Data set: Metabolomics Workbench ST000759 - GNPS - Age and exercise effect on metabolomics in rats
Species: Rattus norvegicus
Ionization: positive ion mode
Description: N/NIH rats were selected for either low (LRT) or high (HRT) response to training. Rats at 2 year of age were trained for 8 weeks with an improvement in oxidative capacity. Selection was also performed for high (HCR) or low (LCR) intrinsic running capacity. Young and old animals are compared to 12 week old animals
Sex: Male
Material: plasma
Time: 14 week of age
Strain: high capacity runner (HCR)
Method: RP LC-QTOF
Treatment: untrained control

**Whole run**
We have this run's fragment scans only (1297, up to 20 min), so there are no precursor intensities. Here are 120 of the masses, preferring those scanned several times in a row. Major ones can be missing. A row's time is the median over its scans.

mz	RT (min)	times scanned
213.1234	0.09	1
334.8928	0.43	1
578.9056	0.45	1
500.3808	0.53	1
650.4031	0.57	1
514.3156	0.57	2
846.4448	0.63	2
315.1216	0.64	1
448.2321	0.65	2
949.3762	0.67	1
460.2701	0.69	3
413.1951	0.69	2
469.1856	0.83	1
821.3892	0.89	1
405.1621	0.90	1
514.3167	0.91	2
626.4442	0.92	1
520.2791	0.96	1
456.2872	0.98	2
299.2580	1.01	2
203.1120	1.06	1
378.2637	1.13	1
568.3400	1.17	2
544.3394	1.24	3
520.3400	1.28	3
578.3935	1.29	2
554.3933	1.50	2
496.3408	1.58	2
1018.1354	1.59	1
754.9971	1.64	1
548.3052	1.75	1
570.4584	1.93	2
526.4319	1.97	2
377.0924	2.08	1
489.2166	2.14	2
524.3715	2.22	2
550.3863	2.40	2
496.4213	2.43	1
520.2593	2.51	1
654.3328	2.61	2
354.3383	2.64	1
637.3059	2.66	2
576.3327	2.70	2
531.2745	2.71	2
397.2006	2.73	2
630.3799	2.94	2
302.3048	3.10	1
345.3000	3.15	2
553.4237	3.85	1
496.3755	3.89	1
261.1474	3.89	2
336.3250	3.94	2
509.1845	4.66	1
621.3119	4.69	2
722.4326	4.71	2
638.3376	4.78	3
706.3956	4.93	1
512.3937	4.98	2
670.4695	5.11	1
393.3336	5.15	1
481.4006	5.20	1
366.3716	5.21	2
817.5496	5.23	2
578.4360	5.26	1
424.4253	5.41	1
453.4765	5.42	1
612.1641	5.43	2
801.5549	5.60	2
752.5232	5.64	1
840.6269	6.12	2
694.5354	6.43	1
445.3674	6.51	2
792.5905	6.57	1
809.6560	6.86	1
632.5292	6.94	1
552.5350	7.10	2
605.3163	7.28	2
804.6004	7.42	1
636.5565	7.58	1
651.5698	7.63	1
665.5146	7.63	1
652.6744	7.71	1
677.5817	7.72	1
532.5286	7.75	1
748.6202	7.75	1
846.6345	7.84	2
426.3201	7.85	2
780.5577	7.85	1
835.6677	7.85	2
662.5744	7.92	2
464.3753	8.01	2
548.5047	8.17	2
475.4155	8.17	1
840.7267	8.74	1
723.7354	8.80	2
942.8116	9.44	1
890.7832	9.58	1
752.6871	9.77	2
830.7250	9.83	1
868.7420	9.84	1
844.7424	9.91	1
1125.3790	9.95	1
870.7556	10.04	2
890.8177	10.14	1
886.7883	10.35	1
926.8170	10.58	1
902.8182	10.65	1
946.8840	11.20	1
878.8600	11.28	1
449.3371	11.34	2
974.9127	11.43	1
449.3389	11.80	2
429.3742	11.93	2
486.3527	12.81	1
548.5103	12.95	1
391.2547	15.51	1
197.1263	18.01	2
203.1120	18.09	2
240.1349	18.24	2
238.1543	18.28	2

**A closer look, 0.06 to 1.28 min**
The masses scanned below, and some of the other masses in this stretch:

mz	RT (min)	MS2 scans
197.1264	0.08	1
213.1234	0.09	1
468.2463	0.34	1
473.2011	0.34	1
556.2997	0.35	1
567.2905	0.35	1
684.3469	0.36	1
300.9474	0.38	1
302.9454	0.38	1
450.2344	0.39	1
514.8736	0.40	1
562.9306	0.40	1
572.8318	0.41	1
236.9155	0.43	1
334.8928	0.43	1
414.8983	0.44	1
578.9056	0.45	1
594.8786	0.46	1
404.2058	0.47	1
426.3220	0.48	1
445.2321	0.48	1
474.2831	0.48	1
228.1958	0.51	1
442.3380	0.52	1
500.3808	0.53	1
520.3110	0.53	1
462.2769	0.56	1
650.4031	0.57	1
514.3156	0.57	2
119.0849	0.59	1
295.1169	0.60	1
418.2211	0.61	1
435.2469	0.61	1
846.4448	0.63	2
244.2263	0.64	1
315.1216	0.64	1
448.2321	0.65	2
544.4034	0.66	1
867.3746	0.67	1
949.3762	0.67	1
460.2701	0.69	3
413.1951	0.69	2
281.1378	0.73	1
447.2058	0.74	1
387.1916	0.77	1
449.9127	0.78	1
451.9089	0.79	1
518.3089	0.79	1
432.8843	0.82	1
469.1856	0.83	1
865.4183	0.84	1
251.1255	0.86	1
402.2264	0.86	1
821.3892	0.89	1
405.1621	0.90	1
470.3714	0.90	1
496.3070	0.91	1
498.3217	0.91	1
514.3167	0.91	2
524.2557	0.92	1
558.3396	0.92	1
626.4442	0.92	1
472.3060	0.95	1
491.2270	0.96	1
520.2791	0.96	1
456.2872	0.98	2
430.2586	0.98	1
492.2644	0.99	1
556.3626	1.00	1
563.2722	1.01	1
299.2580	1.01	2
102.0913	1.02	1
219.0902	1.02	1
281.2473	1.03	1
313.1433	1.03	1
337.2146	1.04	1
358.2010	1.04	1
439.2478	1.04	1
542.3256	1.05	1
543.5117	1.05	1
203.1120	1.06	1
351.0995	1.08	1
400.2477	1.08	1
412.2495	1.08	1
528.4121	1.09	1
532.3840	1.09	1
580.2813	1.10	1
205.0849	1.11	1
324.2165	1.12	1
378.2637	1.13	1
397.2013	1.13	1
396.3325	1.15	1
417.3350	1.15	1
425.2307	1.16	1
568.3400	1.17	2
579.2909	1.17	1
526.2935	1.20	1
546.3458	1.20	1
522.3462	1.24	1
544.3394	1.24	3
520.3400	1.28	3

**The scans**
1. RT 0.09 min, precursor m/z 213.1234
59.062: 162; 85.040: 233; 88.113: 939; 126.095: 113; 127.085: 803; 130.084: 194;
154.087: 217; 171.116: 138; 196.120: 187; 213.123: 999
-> Tentative composition C10H17N2O3+. The call may need more than this one scan. Confidence 0.81.
Assigned peaks: 85.040 C3H5N2O+ | 88.113 C5H14N+ | 154.087 C8H12NO2+ | 196.120 C10H16N2O2+• | 213.123 C10H17N2O3+ (precursor)

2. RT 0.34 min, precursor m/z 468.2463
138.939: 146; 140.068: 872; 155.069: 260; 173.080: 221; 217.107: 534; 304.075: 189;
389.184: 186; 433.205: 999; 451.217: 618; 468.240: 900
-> Precursor loses NH3 to 451.217.

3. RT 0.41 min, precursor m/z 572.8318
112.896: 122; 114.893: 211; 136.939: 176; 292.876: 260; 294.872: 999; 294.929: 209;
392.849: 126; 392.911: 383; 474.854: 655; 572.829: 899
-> Reads as inorganic or metal-containing ion. Confidence 0.80.

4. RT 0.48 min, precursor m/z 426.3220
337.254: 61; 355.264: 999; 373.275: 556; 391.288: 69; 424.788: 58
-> Tentatively cholic acid, CC(CCC(=O)O)C1CCC2C3C(O)CC4CC(O)CCC4(C)C3CC(O)C12C (C24H40O5, [M+NH4]+). Confidence 0.64. Likely class: Steroids and steroid derivatives.
Ranked candidates for C24H40O5 [M+NH4]+: cholic acid, CC(CCC(=O)O)C1CCC2C3C(O)CC4CC(O)CCC4(C)C3CC(O)C12C, p=64% | avicholic acid, CC(CCC(=O)O)C1C(O)CC2C3C(O)CC4CC(O)CCC4(C)C3CCC21C, p=4% | something else, p=32%
Assigned peaks: 337.254 C24H33O+ | 355.264 C24H35O2+ | 373.275 C24H37O3+

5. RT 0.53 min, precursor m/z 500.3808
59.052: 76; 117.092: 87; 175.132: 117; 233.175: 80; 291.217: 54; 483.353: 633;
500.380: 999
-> [M+NH4]+ of C24H50O9; a weak lead is PPG (8), CC(O)COC(C)COC(C)COC(C)COC(C)COC(C)COC(C)COC(C)CO or something close to it. Confidence 0.68. Likely class: Organooxygen compounds.
Ranked candidates for C24H50O9 [M+NH4]+: PPG (8), CC(O)COC(C)COC(C)COC(C)COC(C)COC(C)COC(C)COC(C)CO, p=20% | CC(O)COC(C)COC(C)COC(C)COCC(C)OCC(C)OCC(C)OCC(C)O, p=7% | OCCCOCCCOCCCOCCCOCCCOCCCOCCCOCCCO, p=6% | something else, p=67%
Assigned peaks: 117.092 C6H13O2+ | 175.132 C9H19O3+ | 233.175 C12H25O4+ | 483.353 C24H51O9+ | 500.380 C24H54NO9+ (precursor)

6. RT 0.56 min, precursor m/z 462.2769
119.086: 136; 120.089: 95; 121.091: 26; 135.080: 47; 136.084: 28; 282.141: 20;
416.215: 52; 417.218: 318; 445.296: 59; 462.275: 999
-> Precursor loses C2H7N to 417.218. Small ions: 119.086 C9H11+.

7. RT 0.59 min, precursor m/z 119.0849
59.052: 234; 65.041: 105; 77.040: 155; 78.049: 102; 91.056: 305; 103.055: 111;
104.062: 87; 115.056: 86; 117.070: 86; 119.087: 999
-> Tentative composition C9H11+. Possibly formed in the source.

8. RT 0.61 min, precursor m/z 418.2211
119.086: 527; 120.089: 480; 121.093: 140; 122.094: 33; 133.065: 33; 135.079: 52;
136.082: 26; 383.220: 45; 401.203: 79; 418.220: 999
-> Tentative composition C23H32NO6+. The call may need more than this one scan.

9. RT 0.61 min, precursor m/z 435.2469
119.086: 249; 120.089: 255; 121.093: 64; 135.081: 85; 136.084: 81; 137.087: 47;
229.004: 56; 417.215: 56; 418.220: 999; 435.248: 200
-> Precursor loses NH3 to 418.220. Small ions: 119.086 C9H11+.

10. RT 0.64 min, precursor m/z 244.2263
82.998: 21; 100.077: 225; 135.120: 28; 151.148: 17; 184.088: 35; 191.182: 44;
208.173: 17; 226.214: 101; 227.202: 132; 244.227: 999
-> Precursor loses H2O to 226.214.

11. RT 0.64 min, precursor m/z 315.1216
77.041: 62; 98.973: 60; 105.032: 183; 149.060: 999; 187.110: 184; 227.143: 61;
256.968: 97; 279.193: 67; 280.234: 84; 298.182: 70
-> Tentatively Diethylene glycol dibenzoate, O=C(OCCOCCOC(=O)c1ccccc1)c1ccccc1 (C18H18O5, [M+H]+). This scan alone may not settle the call. Confidence 0.53.
Ranked candidates for C18H18O5 [M+H]+: Diethylene glycol dibenzoate, O=C(OCCOCCOC(=O)c1ccccc1)c1ccccc1, p=53% | something else, p=47%
Assigned peaks: 149.060 C9H9O2+ | 227.143 C16H19O+

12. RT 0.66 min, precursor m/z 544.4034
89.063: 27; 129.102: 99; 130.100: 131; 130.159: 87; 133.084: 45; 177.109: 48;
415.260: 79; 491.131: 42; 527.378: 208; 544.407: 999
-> Tentative composition C26H58NO10+. The call may need more than this one scan.

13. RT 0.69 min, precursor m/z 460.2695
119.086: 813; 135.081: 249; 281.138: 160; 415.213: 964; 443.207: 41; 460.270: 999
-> Tentative composition C26H38NO6+. Confidence 0.59.
Assigned peaks: 119.086 C9H11+ | 135.081 C9H11O+ | 281.138 C15H21O5+ | 415.213 C24H31O6+ | 460.270 C26H38NO6+ (precursor)

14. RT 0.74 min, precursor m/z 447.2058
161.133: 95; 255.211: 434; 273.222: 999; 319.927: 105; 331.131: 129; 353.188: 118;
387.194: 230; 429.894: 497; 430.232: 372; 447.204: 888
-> Small ions: 161.133 C12H17+.

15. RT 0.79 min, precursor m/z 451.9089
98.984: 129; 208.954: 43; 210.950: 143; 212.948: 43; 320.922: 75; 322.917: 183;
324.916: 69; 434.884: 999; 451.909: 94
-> Reads as inorganic or metal-containing ion. Confidence 0.80.

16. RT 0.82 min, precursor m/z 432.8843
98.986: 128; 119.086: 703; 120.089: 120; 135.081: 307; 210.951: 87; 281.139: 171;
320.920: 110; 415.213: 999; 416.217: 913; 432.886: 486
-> Small ions: 119.086 C9H11+.

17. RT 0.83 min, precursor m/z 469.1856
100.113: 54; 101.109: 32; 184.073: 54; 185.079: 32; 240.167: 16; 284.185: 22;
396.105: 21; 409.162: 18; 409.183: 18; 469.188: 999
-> Precursor loses C2H4O2 to 409.162. Small ions: 100.113 C6H14N+.

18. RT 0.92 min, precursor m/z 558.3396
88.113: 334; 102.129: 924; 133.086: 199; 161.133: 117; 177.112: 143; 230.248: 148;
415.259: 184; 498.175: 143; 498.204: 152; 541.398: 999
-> Small ions: 161.133 C12H17+, 102.129 C6H16N+, 88.113 C5H14N+.

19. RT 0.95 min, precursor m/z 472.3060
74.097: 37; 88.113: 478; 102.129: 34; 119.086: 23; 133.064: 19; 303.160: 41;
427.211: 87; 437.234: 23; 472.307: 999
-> Ranked ion formulas (unconfirmed): C28H42NO5+, score 0.45. Small ions: 102.129 C6H16N+, 88.113 C5H14N+, 74.097 C4H12N+.

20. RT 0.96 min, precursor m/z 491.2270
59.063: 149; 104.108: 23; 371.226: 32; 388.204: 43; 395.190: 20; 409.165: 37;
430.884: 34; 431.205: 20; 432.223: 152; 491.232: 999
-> Precursor loses C2H4O2 to 431.205. Small ions: 104.108 C5H14NO+.

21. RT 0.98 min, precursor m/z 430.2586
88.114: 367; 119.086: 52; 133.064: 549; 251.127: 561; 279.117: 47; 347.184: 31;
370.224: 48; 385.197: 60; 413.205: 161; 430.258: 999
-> Small ions: 119.086 C9H11+.

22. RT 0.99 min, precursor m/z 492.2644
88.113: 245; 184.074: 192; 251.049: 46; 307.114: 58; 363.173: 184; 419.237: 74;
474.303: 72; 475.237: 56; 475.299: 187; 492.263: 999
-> Precursor loses NH3 to 475.237. Small ions: 88.113 C5H14N+.

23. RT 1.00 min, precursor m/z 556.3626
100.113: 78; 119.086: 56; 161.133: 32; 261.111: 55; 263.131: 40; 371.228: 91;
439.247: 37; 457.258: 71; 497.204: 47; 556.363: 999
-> Ranked ion formulas (unconfirmed): C26H55NO9P+, score 0.50. If right, neutral C26H54NO9P, [M+H]+. Under C26H55NO9P+: assigned ions: 457.258 C20H42O9P+, 439.247 C20H40O8P+, 161.133 C12H17+, 119.086 C9H11+, 100.113 C6H14N+.

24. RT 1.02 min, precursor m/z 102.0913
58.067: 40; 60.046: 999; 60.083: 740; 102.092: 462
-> Tentative composition C5H12NO+.

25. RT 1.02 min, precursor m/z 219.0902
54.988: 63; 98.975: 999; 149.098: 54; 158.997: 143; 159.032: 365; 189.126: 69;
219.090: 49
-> Reads as metal adduct ion. Confidence 0.71.

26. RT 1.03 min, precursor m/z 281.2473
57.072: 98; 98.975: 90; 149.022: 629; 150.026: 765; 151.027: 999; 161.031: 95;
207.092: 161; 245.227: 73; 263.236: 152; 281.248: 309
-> Ion formula C18H33O2+; adduct and structure open. This scan alone may not settle the call. Some main peaks are unassigned, so the spectrum may be mixed.

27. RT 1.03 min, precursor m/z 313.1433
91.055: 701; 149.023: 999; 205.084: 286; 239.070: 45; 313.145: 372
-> Likely Benzyl butyl phthalate, CCCCOC(=O)c1ccccc1C(=O)OCc1ccccc1 or a close isomer (C19H20O4, [M+H]+). Confidence 0.81. Likely class: Benzene and substituted derivatives.
Ranked candidates for C19H20O4 [M+H]+: Benzyl butyl phthalate, CCCCOC(=O)c1ccccc1C(=O)OCc1ccccc1, p=45% | something else, p=55%
Assigned peaks: 91.055 C7H7+ | 149.023 C8H5O3+ | 239.070 C15H11O3+ | 313.145 C19H21O4+ (precursor)

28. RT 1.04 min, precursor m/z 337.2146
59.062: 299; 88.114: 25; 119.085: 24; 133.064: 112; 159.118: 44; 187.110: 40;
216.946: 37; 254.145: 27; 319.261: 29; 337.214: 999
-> Tentative composition C18H34KO3+. This ion alone may not settle the call.

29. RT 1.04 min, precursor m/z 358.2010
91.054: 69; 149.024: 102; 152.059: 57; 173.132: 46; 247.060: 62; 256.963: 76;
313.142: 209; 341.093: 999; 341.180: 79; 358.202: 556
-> Precursor loses C2H7N to 313.142. Small ions: 91.054 C7H7+.

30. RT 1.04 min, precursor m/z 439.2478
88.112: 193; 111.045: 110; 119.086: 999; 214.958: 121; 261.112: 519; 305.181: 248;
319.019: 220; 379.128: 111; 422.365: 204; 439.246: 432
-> Small ions: 119.086 C9H11+, 111.045 C6H7O2+, 88.112 C5H14N+.

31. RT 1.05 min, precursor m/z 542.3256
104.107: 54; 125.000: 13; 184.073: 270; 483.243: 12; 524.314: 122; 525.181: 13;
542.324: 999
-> [M+H]+ of LPC 20:5, C28H48NO7P (rule-based lipid annotation).
Assigned peaks: 104.107 C5H14NO+ | 125.000 C2H6O4P+ | 184.073 C5H15NO4P+ | 524.314 C28H47NO6P+ | 542.324 C28H49NO7P+ (precursor)

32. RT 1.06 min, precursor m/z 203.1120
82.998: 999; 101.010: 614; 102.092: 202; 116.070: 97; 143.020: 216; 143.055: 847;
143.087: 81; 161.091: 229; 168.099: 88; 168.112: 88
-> Small ions: 161.091 C6H13N2O3+, 116.070 C5H10NO2+.

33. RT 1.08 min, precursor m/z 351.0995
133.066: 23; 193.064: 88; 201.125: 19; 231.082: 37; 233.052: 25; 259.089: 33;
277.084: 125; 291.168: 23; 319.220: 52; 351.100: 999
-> Tentative composition C19H20KO4+. This ion alone may not settle the call.

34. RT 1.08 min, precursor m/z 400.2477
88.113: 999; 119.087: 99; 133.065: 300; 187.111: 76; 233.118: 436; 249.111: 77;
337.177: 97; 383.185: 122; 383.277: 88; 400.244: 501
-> C22H35NNaO4+; most likely C22H35NO4 as [M+Na]+. No structure assigned. Confidence 0.82. Likely class: Benzene and substituted derivatives. This ion alone may not settle the call.
Assigned peaks: 88.113 C5H14N+ | 133.065 C9H9O+ | 187.111 C13H15O+ | 233.118 C14H17O3+ | 400.244 C22H35NNaO4+ (precursor)

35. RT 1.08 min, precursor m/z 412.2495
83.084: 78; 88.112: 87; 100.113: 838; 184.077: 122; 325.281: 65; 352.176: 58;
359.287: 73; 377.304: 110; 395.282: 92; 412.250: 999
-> Small ions: 100.113 C6H14N+, 88.112 C5H14N+, 83.084 C6H11+.

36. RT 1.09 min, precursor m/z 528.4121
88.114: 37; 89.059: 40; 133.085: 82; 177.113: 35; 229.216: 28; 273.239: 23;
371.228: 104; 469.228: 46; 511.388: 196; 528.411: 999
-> [M+NH4]+ of C26H54O9; a weak lead is CCCCCCCCCCOCCOCCOCCOCCOCCOCCOCCOCCO or something close to it. Confidence 0.51. Likely class: Organooxygen compounds. This scan alone may not settle the call.
Assigned peaks: 89.059 C4H9O2+ | 133.085 C6H13O3+ | 177.113 C8H17O4+ | 229.216 C14H29O2+ | 371.228 C16H35O9+ | 511.388 C26H55O9+ | 528.411 C26H58NO9+ (precursor)

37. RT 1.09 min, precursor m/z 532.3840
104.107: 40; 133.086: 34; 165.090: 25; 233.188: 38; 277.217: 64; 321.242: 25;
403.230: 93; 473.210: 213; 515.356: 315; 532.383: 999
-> Likely CC(C)(C)CC(C)(C)c1ccc(OCCOCCOCCOCCOCCOCCOCCO)cc1 (C28H50O8, [M+NH4]+). Confidence 0.72. Likely class: Benzene and substituted derivatives.
Ranked candidates for C28H50O8 [M+NH4]+: CC(C)(C)CC(C)(C)c1ccc(OCCOCCOCCOCCOCCOCCOCCO)cc1, p=72% | CCCCCC(C)(C)c1ccc(OCCOCCOCCOCCOCCOCCOCCO)cc1, p=3% | something else, p=25%
Assigned peaks: 165.090 C10H13O2+ | 277.217 C18H29O2+ from *CCOCCOc1ccc(C(C)(C)CC(C)(C)C)cc1 | 403.230 C20H35O8+ from *c1ccc(OCCOCCOCCOCCOCCOCCOCCO)cc1 | 515.356 C28H51O8+ | 532.383 C28H54NO8+ (precursor)

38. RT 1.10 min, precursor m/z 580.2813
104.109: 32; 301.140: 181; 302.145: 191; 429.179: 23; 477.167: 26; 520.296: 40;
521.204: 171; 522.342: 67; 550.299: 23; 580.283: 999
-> Appears at about the same time as scan 31, and together they fit one molecule, C28H48NO7P, as [M+H]+ there and [M+K]+ here. Likely the lipid LPC 20:5 (C28H48NO7P, [M+K]+). This ion alone may not settle the call. Confidence 0.75.
Assigned peaks: 429.179 C19H35KO6P+ | 477.167 C22H33KNO6P+• | 521.204 C25H39KO7P+ | 580.283 C28H48KNO7P+ (precursor)

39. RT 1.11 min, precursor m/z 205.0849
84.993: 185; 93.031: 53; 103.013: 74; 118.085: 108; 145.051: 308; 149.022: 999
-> Tentative composition C12H13O3+. This scan alone may not settle the call.

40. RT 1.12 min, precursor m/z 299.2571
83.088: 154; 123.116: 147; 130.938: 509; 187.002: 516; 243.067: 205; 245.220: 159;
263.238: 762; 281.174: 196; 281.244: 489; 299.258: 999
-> Tentative composition C18H35O3+.

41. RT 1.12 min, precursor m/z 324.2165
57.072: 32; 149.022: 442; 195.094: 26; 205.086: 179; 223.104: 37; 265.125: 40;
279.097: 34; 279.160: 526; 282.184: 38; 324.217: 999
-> Tentative composition C18H30NO4+. The call may need more than this one scan.

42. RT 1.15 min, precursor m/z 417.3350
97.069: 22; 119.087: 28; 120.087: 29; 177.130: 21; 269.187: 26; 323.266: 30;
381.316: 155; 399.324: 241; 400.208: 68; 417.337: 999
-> Ranked ion formulas (unconfirmed): C27H45O3+, score 0.90. Under C27H45O3+: assigned ions: 399.324 C27H43O2+, 381.316 C27H41O+. Precursor loses H2O to 399.324.

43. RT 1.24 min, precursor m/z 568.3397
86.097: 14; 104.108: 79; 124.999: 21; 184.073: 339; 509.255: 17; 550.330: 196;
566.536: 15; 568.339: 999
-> Level 3: LPC 22:6 | C30H50NO7P | [M+H]+. The chain is known only by its carbons and double bonds.
Assigned peaks: 86.097 C5H12N+ | 104.108 C5H14NO+ | 124.999 C2H6O4P+ | 184.073 C5H15NO4P+ | 550.330 C30H49NO6P+ | 568.339 C30H51NO7P+ (precursor)

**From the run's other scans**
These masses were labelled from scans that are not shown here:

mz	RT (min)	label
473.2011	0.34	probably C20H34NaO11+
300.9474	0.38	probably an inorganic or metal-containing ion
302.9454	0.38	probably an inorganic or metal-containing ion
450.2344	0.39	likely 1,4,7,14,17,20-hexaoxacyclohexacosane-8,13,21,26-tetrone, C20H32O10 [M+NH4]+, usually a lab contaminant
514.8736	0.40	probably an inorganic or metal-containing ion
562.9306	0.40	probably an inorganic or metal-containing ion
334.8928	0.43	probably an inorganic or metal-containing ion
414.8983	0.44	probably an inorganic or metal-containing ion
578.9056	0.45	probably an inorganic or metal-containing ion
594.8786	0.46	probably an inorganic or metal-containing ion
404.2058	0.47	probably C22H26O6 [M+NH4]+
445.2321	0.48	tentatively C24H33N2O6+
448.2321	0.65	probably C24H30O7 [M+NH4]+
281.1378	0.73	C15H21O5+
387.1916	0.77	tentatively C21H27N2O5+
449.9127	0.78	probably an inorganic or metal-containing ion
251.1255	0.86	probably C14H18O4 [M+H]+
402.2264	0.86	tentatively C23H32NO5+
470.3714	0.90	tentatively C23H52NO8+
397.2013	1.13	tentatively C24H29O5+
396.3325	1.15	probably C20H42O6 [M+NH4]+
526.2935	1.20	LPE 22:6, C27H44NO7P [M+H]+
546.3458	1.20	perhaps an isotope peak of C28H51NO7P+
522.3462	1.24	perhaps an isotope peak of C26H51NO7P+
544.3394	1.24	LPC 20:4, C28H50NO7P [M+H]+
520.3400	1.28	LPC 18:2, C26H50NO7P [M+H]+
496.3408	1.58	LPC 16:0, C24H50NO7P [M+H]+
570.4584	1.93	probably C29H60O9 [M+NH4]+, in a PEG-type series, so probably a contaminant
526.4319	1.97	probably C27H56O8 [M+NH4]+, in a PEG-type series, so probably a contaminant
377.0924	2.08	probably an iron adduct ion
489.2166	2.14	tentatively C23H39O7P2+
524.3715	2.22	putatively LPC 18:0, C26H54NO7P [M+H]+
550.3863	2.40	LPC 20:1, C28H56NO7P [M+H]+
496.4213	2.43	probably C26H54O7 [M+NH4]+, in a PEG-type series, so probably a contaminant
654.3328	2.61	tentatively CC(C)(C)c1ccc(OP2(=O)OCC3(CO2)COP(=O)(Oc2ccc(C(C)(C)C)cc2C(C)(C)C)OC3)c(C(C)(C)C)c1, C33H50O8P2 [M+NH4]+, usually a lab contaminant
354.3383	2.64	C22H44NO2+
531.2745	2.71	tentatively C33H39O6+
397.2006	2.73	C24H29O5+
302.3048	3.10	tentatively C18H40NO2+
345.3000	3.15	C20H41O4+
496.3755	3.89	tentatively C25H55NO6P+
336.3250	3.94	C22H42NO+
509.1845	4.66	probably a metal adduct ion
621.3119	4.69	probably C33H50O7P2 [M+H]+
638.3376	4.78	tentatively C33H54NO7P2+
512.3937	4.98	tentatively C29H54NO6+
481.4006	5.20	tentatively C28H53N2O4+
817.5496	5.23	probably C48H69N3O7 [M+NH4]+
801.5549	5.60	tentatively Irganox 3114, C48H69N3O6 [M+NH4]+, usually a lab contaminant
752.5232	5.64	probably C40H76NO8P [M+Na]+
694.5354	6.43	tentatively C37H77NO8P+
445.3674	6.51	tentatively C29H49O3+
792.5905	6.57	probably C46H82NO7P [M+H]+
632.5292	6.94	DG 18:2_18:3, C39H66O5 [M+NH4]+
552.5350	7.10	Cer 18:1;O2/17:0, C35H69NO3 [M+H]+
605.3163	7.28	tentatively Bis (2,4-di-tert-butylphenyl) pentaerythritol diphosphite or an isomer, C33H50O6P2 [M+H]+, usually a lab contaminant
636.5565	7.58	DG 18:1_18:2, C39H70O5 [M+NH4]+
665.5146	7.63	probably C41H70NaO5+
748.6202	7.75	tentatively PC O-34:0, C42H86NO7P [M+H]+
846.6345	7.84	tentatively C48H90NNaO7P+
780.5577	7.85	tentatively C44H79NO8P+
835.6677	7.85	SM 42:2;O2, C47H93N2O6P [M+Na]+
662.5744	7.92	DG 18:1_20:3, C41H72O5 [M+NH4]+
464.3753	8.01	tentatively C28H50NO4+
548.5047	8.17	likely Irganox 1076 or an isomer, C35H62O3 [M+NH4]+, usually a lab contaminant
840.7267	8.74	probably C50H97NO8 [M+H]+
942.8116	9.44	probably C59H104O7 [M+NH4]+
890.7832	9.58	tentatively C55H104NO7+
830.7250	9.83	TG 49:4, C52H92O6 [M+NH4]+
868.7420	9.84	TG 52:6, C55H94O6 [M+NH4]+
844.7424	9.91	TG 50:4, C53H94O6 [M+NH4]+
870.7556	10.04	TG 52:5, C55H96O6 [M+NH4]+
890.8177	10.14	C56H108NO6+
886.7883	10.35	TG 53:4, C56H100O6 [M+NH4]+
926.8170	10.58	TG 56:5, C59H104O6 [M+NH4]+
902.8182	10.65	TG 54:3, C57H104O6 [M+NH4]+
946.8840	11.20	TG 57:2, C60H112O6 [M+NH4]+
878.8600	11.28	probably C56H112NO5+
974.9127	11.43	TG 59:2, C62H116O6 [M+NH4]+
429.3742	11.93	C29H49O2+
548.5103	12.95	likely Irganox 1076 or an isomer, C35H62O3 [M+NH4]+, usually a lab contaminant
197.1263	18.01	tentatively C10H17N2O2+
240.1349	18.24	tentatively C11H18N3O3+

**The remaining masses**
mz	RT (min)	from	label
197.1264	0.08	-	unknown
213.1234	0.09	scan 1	tentatively C10H17N2O3+
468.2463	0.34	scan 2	unknown
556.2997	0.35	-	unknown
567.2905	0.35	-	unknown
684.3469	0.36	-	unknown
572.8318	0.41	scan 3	probably an inorganic or metal-containing ion
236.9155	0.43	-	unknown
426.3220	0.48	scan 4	tentatively cholic acid, C24H40O5 [M+NH4]+
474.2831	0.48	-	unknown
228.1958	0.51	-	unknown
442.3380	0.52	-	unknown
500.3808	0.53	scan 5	tentatively PPG (8) or an isomer, C24H50O9 [M+NH4]+, usually a lab contaminant
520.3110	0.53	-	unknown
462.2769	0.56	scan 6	unknown
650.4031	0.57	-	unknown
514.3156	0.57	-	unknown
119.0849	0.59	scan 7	tentatively C9H11+
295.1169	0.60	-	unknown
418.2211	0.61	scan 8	tentatively C23H32NO6+
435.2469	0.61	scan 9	unknown
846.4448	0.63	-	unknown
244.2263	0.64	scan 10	unknown
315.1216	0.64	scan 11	tentatively Diethylene glycol dibenzoate, C18H18O5 [M+H]+, usually a lab contaminant
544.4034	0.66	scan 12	tentatively C26H58NO10+
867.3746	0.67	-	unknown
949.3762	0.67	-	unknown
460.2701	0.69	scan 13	tentatively C26H38NO6+
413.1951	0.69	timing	probably [M+H-H2O]+ of the molecule that gives 448.2321 (C24H30O7)
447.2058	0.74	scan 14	unknown
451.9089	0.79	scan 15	probably an inorganic or metal-containing ion
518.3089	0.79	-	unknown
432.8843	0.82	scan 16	unknown
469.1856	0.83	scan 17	unknown
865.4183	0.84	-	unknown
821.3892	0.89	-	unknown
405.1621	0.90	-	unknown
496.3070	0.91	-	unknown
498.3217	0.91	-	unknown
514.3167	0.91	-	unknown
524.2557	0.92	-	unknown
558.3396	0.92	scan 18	unknown
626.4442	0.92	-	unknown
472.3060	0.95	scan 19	unknown
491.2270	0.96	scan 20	unknown
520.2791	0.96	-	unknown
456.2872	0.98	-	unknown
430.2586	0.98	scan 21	unknown
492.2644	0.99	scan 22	unknown
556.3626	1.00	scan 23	unknown
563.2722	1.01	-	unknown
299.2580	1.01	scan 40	tentatively C18H35O3+
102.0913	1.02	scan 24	tentatively C5H12NO+
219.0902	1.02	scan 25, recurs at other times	probably a metal adduct ion (perhaps background, or a peak's tail)
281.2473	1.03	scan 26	probably C18H33O2+ (the spectrum may be mixed)
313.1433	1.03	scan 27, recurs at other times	likely Benzyl butyl phthalate or an isomer, C19H20O4 [M+H]+, usually a lab contaminant (perhaps background, or a peak's tail)
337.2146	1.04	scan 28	tentatively C18H34KO3+
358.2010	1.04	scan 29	unknown
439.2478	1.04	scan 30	unknown
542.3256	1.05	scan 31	LPC 20:5, C28H48NO7P [M+H]+
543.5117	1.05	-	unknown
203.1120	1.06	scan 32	unknown
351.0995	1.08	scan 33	tentatively C19H20KO4+
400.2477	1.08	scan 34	probably C22H35NO4 [M+Na]+
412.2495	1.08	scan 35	unknown
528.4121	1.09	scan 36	tentatively CCCCCCCCCCOCCOCCOCCOCCOCCOCCOCCOCCO or an isomer, C26H54O9 [M+NH4]+, usually a lab contaminant
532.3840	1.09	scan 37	likely CC(C)(C)CC(C)(C)c1ccc(OCCOCCOCCOCCOCCOCCOCCO)cc1, C28H50O8 [M+NH4]+, usually a lab contaminant
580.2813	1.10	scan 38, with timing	probably [M+K]+ of the molecule that gives 542.3256 (LPC 20:5)
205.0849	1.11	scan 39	tentatively C12H13O3+
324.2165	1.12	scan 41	tentatively C18H30NO4+
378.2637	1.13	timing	probably [M+H]+ of the molecule that gives 400.2477 (C22H35NO4)
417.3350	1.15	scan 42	unknown
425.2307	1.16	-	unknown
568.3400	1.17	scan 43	LPC 22:6, C30H50NO7P [M+H]+
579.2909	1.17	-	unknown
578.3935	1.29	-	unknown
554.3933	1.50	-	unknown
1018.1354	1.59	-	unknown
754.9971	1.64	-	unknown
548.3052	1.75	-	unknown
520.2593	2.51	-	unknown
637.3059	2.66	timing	probably [M+H]+ of the molecule that gives 654.3328 (C33H50O8P2), usually a lab contaminant
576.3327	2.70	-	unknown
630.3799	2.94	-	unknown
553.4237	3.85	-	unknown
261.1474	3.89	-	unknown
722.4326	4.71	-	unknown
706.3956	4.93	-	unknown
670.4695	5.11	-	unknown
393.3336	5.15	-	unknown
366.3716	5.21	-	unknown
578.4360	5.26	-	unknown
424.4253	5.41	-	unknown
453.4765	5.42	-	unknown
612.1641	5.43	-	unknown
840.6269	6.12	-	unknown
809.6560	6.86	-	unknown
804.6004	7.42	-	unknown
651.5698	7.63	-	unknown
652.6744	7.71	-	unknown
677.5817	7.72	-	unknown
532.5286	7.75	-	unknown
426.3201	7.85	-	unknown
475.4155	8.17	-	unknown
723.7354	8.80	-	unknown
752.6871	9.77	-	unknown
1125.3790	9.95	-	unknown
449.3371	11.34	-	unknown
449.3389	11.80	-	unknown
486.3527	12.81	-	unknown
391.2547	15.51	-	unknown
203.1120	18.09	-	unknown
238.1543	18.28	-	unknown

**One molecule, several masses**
- At 0.65 min, 2 masses probably come from one molecule, C24H30O7: 448.2321 [M+NH4]+ and 413.1951 [M+H-H2O]+.
- At 1.05 min, 2 masses probably come from one molecule, LPC 20:5 (C28H48NO7P): 542.3256 [M+H]+ and 580.2813 [M+K]+.
- At 1.08 min, 2 masses probably come from one molecule, C22H35NO4: 400.2477 [M+Na]+ and 378.2637 [M+H]+.
- At 2.61 min, 2 masses probably come from one molecule, tentatively CC(C)(C)c1ccc(OP2(=O)OCC3(CO2)COP(=O)(Oc2ccc(C(C)(C)C)cc2C(C)(C)C)OC3)c(C(C)(C)C)c1 (C33H50O8P2), usually a lab contaminant: 654.3328 [M+NH4]+ and 637.3059 [M+H]+.